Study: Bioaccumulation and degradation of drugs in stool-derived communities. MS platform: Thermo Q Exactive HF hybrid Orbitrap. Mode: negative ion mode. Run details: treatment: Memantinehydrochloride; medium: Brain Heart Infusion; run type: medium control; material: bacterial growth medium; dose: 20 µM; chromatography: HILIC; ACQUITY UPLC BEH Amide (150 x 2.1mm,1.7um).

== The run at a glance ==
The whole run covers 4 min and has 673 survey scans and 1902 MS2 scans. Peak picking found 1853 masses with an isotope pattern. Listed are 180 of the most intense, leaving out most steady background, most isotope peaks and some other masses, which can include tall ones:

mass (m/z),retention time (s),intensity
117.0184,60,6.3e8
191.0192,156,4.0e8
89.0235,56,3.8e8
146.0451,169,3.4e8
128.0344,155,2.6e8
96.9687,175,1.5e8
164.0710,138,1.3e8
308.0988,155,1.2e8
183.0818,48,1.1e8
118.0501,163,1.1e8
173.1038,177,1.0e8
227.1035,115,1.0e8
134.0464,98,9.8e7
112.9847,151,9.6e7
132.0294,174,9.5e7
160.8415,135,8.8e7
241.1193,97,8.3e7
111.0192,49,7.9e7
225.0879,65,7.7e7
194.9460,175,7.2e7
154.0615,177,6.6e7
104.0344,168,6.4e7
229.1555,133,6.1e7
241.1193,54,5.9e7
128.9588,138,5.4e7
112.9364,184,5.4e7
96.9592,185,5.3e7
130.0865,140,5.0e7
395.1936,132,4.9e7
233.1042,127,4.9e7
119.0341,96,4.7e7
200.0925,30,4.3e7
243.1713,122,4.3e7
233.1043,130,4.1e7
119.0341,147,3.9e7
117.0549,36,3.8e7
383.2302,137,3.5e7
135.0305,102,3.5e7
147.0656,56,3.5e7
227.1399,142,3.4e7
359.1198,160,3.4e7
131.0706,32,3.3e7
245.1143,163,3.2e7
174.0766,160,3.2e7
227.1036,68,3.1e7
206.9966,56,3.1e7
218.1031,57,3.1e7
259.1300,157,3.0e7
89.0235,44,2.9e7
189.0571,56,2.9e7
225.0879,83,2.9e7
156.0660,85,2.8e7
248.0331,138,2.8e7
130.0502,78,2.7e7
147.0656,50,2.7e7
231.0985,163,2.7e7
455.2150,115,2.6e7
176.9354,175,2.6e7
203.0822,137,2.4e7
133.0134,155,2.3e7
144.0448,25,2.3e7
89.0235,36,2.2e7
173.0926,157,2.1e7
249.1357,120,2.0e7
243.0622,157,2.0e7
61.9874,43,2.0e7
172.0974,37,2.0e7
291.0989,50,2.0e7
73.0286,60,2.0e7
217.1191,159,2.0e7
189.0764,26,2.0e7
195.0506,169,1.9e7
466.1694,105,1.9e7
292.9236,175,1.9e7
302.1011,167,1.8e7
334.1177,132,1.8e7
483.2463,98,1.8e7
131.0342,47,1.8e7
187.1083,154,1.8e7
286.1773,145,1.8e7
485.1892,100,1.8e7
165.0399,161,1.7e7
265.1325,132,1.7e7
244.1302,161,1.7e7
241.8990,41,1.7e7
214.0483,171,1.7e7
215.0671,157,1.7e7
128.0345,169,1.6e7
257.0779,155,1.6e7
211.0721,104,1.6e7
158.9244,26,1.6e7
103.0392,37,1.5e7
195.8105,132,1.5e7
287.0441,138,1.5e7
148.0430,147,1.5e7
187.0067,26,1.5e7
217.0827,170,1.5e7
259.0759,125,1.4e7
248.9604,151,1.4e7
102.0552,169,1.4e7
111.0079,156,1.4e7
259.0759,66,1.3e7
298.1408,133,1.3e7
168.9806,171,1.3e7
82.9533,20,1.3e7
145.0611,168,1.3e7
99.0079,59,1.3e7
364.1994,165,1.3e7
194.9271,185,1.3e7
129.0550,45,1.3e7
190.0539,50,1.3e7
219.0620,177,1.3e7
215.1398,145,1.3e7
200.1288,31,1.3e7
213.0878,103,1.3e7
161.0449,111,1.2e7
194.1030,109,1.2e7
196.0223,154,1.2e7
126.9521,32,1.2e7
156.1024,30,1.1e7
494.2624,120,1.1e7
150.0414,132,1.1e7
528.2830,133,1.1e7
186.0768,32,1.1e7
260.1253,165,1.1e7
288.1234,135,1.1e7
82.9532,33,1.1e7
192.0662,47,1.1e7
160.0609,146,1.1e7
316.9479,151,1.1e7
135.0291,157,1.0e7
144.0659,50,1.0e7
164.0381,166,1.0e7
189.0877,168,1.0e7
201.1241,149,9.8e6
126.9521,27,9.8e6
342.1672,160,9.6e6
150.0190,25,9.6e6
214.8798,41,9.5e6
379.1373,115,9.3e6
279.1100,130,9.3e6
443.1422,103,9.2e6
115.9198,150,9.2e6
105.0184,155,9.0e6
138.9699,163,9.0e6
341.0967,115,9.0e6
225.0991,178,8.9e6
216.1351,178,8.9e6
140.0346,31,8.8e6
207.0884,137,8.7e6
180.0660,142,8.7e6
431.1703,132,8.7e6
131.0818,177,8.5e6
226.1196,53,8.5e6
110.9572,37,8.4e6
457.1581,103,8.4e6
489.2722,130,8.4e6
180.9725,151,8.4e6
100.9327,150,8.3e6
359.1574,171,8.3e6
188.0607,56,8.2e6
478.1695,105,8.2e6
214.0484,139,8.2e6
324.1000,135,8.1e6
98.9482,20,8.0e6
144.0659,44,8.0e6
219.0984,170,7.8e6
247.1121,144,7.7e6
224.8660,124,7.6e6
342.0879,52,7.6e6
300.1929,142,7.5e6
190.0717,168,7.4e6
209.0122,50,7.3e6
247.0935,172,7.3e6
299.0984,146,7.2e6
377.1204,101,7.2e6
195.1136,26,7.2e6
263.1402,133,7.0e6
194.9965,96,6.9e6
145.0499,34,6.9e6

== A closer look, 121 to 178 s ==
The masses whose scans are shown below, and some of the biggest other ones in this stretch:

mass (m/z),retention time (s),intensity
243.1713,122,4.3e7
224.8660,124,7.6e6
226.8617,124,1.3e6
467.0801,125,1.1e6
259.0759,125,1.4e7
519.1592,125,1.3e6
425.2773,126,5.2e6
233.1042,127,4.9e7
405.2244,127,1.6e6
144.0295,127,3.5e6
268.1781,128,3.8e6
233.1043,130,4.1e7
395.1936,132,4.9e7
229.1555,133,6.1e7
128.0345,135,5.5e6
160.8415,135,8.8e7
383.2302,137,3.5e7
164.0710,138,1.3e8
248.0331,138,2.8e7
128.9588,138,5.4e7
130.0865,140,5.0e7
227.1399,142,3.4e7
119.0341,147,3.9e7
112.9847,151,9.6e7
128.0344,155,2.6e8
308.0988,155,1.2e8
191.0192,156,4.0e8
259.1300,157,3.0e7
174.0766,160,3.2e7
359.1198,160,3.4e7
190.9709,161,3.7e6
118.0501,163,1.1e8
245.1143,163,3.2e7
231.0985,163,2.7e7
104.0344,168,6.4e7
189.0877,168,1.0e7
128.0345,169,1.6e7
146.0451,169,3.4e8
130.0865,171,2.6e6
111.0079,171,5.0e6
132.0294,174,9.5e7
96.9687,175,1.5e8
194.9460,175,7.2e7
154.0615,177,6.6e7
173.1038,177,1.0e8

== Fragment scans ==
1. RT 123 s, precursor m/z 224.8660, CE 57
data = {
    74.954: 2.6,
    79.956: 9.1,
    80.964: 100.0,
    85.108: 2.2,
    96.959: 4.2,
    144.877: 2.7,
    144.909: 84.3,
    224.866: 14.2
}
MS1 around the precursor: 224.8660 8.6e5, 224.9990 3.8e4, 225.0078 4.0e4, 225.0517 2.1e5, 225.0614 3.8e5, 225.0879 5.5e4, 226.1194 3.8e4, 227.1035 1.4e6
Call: Reads as inorganic or metal-containing ion.

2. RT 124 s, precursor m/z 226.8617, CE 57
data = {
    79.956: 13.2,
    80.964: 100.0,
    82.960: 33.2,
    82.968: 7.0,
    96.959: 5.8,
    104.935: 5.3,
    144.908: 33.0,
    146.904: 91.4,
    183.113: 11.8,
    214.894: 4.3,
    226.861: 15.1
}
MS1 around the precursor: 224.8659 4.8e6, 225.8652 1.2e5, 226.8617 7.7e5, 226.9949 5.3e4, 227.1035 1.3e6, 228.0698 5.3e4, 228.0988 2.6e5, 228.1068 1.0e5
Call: Reads as inorganic or metal-containing ion. The spectrum may be mixed.

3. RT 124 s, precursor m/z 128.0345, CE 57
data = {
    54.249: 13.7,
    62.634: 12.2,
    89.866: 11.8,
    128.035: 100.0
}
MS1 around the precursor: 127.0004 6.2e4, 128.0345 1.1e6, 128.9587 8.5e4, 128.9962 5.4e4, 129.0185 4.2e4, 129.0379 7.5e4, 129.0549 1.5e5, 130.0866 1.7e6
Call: The ion is C5H6NO3-. A better scan would help confirm this.

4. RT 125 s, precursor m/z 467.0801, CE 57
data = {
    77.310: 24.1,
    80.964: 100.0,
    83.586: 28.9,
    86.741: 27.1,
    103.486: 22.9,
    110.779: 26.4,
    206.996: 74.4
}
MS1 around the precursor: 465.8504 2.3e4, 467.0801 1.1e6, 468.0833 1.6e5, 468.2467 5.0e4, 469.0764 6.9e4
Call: Reads as inorganic or metal-containing ion. A better scan would help confirm this.

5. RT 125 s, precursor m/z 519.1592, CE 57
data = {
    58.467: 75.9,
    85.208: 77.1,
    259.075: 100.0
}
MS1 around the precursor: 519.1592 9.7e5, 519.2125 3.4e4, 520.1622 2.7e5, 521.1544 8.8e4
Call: The ion is C20H31N4O8S2-. This ion alone may not settle the call. Some main peaks are unassigned, so the spectrum may be mixed.

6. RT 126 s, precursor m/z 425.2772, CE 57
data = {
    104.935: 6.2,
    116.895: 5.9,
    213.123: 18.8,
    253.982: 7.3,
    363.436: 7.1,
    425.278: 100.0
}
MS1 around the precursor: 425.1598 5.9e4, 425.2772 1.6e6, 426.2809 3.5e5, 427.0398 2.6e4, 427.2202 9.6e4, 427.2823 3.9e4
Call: The ion is C21H37N4O5-. A better scan would help confirm this.

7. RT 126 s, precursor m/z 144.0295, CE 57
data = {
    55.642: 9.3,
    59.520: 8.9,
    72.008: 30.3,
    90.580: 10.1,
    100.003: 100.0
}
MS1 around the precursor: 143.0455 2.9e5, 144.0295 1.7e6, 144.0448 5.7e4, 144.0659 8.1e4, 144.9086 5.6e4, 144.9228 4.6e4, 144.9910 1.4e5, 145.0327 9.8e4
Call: Ion C5H6NO4-, likely [M-H]- of C5H7NO4; structure open.
Annotated peaks: 100.003 C3H2NO3- (C2H4O lost); 72.008 C2H2NO2- (C3H4O2 lost)

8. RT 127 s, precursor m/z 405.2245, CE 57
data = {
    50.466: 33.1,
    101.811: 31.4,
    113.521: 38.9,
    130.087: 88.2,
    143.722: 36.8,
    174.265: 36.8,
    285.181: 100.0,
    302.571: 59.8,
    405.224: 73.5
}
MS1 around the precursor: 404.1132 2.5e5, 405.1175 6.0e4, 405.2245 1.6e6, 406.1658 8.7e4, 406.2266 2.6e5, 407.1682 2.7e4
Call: Ion formula probably C18H33N2O8-. A better scan would help confirm this.

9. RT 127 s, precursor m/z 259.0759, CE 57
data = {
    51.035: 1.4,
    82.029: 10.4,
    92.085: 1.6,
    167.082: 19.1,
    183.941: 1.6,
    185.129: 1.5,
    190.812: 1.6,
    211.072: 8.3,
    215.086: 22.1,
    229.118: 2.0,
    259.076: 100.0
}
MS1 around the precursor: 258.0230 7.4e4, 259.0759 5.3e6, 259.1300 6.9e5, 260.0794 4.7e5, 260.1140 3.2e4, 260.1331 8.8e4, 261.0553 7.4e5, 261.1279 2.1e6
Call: [M-H]- of C10H16N2O4S; probably PyroGlu-Met, CSCCC(NC(=O)C1CCC(=O)N1)C(=O)O or a near isomer.
Annotated peaks: 259.076 precursor; 215.086 C9H15N2O2S- (CO2 lost); 211.072 C9H11N2O4- (CH4S lost); 167.082 C8H11N2O2- (C2H4O2S lost); 82.029 C4H4NO-

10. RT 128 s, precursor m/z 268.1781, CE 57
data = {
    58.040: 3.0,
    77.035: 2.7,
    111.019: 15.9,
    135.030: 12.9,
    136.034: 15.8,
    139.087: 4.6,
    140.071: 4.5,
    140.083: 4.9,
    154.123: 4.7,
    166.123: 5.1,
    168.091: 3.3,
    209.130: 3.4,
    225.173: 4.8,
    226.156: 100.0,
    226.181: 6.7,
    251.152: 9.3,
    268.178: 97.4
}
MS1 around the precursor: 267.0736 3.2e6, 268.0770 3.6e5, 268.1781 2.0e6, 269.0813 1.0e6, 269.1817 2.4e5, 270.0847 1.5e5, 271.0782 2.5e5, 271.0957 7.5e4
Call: Ion C12H22N5O2-, likely [M-H]- of C12H23N5O2; structure open.
Annotated peaks: 268.178 precursor; 251.152 C12H19N4O2- (NH3 lost); 226.156 C11H20N3O2- (CH2N2 lost); 225.173 C11H21N4O- (HNCO lost); 166.123 C10H16NO-; 154.123 C9H16NO-; 140.083 C6H10N3O-; 140.071 C7H10NO2-; 139.087 C7H11N2O-; 135.030 C5H3N4O-; 111.019 C4H3N2O2-
Candidates for C12H23N5O2 [M-H]-, with the chance of each: cyclo(L-Leu-Arg), CC(C)CC1NC(=O)C(CCCNC(=N)N)NC1=O: 0.31; CCC(C)C1NC(=O)C(CCCNC(=N)N)NC1=O (in silico): 0.04; not listed: 0.65

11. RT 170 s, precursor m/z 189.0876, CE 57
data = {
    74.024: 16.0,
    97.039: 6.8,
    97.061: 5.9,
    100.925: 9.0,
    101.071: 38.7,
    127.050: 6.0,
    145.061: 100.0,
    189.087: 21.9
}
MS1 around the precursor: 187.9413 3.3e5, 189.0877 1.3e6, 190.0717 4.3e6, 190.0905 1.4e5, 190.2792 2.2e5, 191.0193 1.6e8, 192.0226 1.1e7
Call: [M-H]- of C7H14N2O4; a weak lead is alanyl-threonine, CC(N)C(=O)NC(C(=O)O)C(C)O or something close to it.
Annotated peaks: 189.087 precursor; 145.061 C5H9N2O3- (C2H4O lost); 127.050 C5H7N2O2- (C2H6O2 lost); 101.071 C4H9N2O- (C3H4O3 lost); 97.039 C4H5N2O- (C3H8O3 lost); 74.024 C2H4NO2-

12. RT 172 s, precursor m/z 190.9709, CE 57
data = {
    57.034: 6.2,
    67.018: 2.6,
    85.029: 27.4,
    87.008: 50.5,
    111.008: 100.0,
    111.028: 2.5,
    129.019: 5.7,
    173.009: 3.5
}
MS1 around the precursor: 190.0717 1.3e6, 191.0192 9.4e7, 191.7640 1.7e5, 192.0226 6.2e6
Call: No confident formula. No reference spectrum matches. The spectrum may be mixed.

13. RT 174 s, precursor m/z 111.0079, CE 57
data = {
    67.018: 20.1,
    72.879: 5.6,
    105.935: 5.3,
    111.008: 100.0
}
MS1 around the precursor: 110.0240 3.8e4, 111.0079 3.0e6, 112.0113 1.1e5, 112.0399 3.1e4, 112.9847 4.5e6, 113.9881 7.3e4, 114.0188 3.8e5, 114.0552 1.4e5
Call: Ion C5H3O3-, likely [M-H]- of C5H4O3; structure open.
Annotated peaks: 111.008 precursor; 67.018 C4H3O- (CO2 lost)
Candidates for C5H4O3 [M-H]-, with the chance of each: 3-Furoic acid, O=C(O)c1ccoc1: 0.36; 2-Furoic acid, O=C(O)c1ccco1: 0.06; not listed: 0.58

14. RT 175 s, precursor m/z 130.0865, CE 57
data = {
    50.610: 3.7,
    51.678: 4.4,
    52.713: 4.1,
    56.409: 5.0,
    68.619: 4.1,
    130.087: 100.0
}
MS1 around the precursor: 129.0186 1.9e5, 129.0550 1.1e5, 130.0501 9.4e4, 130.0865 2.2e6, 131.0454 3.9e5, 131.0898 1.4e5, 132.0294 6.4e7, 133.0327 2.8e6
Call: Ion formula probably C6H12NO2-. May be an in-source fragment.

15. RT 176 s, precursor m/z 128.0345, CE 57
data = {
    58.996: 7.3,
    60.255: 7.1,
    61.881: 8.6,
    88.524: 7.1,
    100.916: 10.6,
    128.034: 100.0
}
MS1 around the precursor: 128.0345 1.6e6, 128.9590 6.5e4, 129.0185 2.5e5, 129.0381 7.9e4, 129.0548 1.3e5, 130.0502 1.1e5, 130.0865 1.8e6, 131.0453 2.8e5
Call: Ion formula probably C5H6NO3-. A better scan would help confirm this.

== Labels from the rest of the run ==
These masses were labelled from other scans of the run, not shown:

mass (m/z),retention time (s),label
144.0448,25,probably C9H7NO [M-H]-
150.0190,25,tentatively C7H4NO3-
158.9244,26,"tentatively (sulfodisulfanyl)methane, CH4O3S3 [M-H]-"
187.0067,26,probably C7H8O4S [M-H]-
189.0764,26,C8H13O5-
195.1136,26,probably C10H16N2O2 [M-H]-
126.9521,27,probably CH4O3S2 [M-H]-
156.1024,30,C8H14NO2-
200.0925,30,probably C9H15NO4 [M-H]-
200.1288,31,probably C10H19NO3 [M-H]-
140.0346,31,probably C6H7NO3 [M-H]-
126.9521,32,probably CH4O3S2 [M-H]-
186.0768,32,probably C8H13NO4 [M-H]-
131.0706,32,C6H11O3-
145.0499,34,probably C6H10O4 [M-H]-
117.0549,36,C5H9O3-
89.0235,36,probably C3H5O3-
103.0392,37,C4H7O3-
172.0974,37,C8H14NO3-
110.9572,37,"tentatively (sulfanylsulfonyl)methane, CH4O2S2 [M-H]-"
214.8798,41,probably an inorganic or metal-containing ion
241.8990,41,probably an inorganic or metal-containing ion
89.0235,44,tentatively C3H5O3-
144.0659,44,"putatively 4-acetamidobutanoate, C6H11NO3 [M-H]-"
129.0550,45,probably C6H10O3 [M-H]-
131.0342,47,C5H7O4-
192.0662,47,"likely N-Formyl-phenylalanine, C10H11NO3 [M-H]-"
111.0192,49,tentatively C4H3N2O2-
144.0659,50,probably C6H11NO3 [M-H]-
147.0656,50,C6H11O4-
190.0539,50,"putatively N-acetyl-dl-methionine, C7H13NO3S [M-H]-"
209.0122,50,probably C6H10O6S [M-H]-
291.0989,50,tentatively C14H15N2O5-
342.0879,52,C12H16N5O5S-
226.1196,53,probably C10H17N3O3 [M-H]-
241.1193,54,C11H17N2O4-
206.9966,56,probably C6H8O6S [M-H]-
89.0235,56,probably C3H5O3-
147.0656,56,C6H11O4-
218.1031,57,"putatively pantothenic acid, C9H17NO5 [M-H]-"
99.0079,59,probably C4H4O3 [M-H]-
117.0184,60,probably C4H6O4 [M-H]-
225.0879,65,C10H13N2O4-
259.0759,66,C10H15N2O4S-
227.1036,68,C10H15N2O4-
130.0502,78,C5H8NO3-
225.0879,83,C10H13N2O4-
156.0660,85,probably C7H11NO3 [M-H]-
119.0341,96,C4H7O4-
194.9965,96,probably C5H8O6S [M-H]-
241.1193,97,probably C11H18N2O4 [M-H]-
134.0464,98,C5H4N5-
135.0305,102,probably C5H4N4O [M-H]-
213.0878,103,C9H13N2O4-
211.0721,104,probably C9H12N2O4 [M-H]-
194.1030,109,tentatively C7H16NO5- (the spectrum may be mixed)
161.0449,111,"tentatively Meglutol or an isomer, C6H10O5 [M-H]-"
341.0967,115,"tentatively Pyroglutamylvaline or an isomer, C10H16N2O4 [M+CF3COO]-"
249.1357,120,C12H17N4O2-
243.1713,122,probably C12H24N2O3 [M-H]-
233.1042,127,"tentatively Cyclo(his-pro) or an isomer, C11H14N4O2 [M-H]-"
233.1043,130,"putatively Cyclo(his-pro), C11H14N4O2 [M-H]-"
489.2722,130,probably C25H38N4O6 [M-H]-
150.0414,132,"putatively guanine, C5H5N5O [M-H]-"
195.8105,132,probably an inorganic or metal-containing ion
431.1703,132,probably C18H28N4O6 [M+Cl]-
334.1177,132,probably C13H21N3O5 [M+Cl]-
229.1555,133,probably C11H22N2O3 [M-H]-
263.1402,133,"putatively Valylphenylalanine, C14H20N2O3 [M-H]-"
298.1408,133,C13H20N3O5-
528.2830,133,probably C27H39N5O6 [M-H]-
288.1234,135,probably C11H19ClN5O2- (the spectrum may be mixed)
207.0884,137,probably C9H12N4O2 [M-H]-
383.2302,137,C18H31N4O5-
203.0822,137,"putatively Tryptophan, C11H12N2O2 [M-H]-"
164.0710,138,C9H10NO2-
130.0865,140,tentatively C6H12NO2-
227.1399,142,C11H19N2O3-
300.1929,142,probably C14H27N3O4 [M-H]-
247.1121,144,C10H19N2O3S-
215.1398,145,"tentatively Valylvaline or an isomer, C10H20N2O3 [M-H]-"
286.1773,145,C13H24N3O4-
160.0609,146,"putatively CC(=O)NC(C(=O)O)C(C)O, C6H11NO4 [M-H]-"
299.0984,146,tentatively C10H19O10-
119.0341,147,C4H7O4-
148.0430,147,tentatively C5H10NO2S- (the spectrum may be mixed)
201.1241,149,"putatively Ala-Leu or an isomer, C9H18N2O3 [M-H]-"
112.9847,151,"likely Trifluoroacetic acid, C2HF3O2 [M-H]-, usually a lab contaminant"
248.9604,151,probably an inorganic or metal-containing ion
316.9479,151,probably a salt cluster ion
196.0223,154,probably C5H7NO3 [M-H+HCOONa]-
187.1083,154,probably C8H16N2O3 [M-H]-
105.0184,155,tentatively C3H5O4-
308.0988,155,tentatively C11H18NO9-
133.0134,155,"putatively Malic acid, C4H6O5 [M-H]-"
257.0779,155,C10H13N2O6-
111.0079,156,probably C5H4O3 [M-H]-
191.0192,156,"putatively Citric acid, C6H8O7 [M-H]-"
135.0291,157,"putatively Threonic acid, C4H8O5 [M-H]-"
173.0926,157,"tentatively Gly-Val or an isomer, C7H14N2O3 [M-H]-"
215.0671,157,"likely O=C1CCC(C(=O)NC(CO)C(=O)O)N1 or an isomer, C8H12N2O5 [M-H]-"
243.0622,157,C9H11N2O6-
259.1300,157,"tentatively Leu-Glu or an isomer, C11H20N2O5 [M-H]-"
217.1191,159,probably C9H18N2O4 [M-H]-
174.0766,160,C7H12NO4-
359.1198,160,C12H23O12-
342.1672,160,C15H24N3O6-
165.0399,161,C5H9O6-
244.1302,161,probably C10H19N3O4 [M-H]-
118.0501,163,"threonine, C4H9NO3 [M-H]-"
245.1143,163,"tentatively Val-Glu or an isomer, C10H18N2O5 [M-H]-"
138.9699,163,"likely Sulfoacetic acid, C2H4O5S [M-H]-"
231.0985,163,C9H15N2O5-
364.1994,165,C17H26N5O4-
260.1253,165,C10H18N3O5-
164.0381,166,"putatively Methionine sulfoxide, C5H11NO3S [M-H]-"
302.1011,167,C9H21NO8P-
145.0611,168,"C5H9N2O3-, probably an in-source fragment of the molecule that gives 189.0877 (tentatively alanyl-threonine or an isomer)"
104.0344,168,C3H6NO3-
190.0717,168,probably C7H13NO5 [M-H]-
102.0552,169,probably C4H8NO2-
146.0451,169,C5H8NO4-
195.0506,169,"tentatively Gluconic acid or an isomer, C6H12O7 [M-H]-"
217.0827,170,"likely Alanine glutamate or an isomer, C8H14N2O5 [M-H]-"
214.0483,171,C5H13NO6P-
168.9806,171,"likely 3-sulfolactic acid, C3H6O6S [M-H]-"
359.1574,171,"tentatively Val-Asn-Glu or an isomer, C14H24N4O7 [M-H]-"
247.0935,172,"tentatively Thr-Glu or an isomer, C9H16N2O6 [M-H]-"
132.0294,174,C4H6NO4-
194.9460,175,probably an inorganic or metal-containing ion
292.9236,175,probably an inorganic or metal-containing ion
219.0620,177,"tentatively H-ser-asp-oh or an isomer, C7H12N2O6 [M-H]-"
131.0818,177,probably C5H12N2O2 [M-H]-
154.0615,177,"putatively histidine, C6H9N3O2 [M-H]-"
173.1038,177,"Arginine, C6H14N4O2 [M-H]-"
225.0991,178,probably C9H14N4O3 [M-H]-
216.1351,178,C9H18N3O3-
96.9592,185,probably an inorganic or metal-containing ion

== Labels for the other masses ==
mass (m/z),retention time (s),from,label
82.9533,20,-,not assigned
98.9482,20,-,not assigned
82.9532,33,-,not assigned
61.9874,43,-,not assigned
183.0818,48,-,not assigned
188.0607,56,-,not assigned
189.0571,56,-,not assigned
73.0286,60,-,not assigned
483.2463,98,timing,probably [2M-H]- of the molecule that gives 241.1193 (C11H18N2O4)
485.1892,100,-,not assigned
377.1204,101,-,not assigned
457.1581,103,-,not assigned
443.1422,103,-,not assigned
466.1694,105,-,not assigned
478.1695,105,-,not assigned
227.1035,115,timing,probably [M-H]- of the molecule that gives 341.0967 (tentatively Pyroglutamylvaline or an isomer)
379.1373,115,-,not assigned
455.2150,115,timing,probably [2M-H]- of the molecule that gives 341.0967 (tentatively Pyroglutamylvaline or an isomer)
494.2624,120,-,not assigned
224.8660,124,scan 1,probably an inorganic or metal-containing ion
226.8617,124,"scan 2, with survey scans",probably an isotope peak of 224.8660
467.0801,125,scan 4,probably an inorganic or metal-containing ion
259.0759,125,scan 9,"likely PyroGlu-Met or an isomer, C10H16N2O4S [M-H]-"
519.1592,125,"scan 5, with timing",probably [2M-H]- of the molecule that gives 259.0759 (likely PyroGlu-Met or an isomer)
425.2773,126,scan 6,probably C21H37N4O5-
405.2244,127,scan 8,tentatively C18H33N2O8-
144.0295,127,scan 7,probably C5H7NO4 [M-H]-
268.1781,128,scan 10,probably C12H23N5O2 [M-H]-
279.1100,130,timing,probably [M+HCOO]- of the molecule that gives 233.1043 (putatively Cyclo(his-pro))
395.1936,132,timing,probably [M-H]- of the molecule that gives 431.1703 (C18H28N4O6)
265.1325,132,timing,probably [M+Cl]- of the molecule that gives 229.1555 (C11H22N2O3)
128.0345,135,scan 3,probably C5H6NO3-
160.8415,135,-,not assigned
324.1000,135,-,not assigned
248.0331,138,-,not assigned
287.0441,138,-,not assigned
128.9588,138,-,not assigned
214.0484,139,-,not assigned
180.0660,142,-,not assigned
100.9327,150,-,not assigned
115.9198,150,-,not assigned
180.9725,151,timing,"probably [M-H+HCOONa]- of the molecule that gives 112.9847 (likely Trifluoroacetic acid), usually a lab contaminant"
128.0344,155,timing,probably [M-H]- of the molecule that gives 196.0223 (C5H7NO3)
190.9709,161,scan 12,not assigned
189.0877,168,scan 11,"tentatively alanyl-threonine or an isomer, C7H14N2O4 [M-H]-"
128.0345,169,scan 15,tentatively C5H6NO3-
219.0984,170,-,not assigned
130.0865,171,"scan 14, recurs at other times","tentatively C6H12NO2- (perhaps background, or a peak's tail)"
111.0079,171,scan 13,probably C5H4O3 [M-H]-
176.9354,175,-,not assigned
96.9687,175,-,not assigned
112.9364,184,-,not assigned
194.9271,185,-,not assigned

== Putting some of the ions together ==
- At 97 s, 2 masses probably come from one molecule, C11H18N2O4: 241.1193 [M-H]- and 483.2463 [2M-H]-.
- At 115 s, 3 masses probably come from one molecule, tentatively Pyroglutamylvaline or an isomer (C10H16N2O4): 341.0967 [M+CF3COO]-, 227.1035 [M-H]- and 455.2150 [2M-H]-.
- At 125 s, 2 masses probably come from one molecule, likely PyroGlu-Met or an isomer (C10H16N2O4S): 259.0759 [M-H]- and 519.1592 [2M-H]-.
- At 130 s, 2 masses probably come from one molecule, putatively Cyclo(his-pro) (C11H14N4O2): 233.1043 [M-H]- and 279.1100 [M+HCOO]-.
- At 132 s, 2 masses probably come from one molecule, C18H28N4O6: 431.1703 [M+Cl]- and 395.1936 [M-H]-.
- At 133 s, 2 masses probably come from one molecule, C11H22N2O3: 229.1555 [M-H]- and 265.1325 [M+Cl]-.
- At 151 s, 2 masses probably come from one molecule, likely Trifluoroacetic acid (C2HF3O2), usually a lab contaminant: 112.9847 [M-H]- and 180.9725 [M-H+HCOONa]-.
- At 154 s, 2 masses probably come from one molecule, C5H7NO3: 196.0223 [M-H+HCOONa]- and 128.0344 [M-H]-.
- At 168 s, 2 masses probably come from one molecule, tentatively alanyl-threonine or an isomer (C7H14N2O4): 189.0877 [M-H]- and 145.0611 fragment.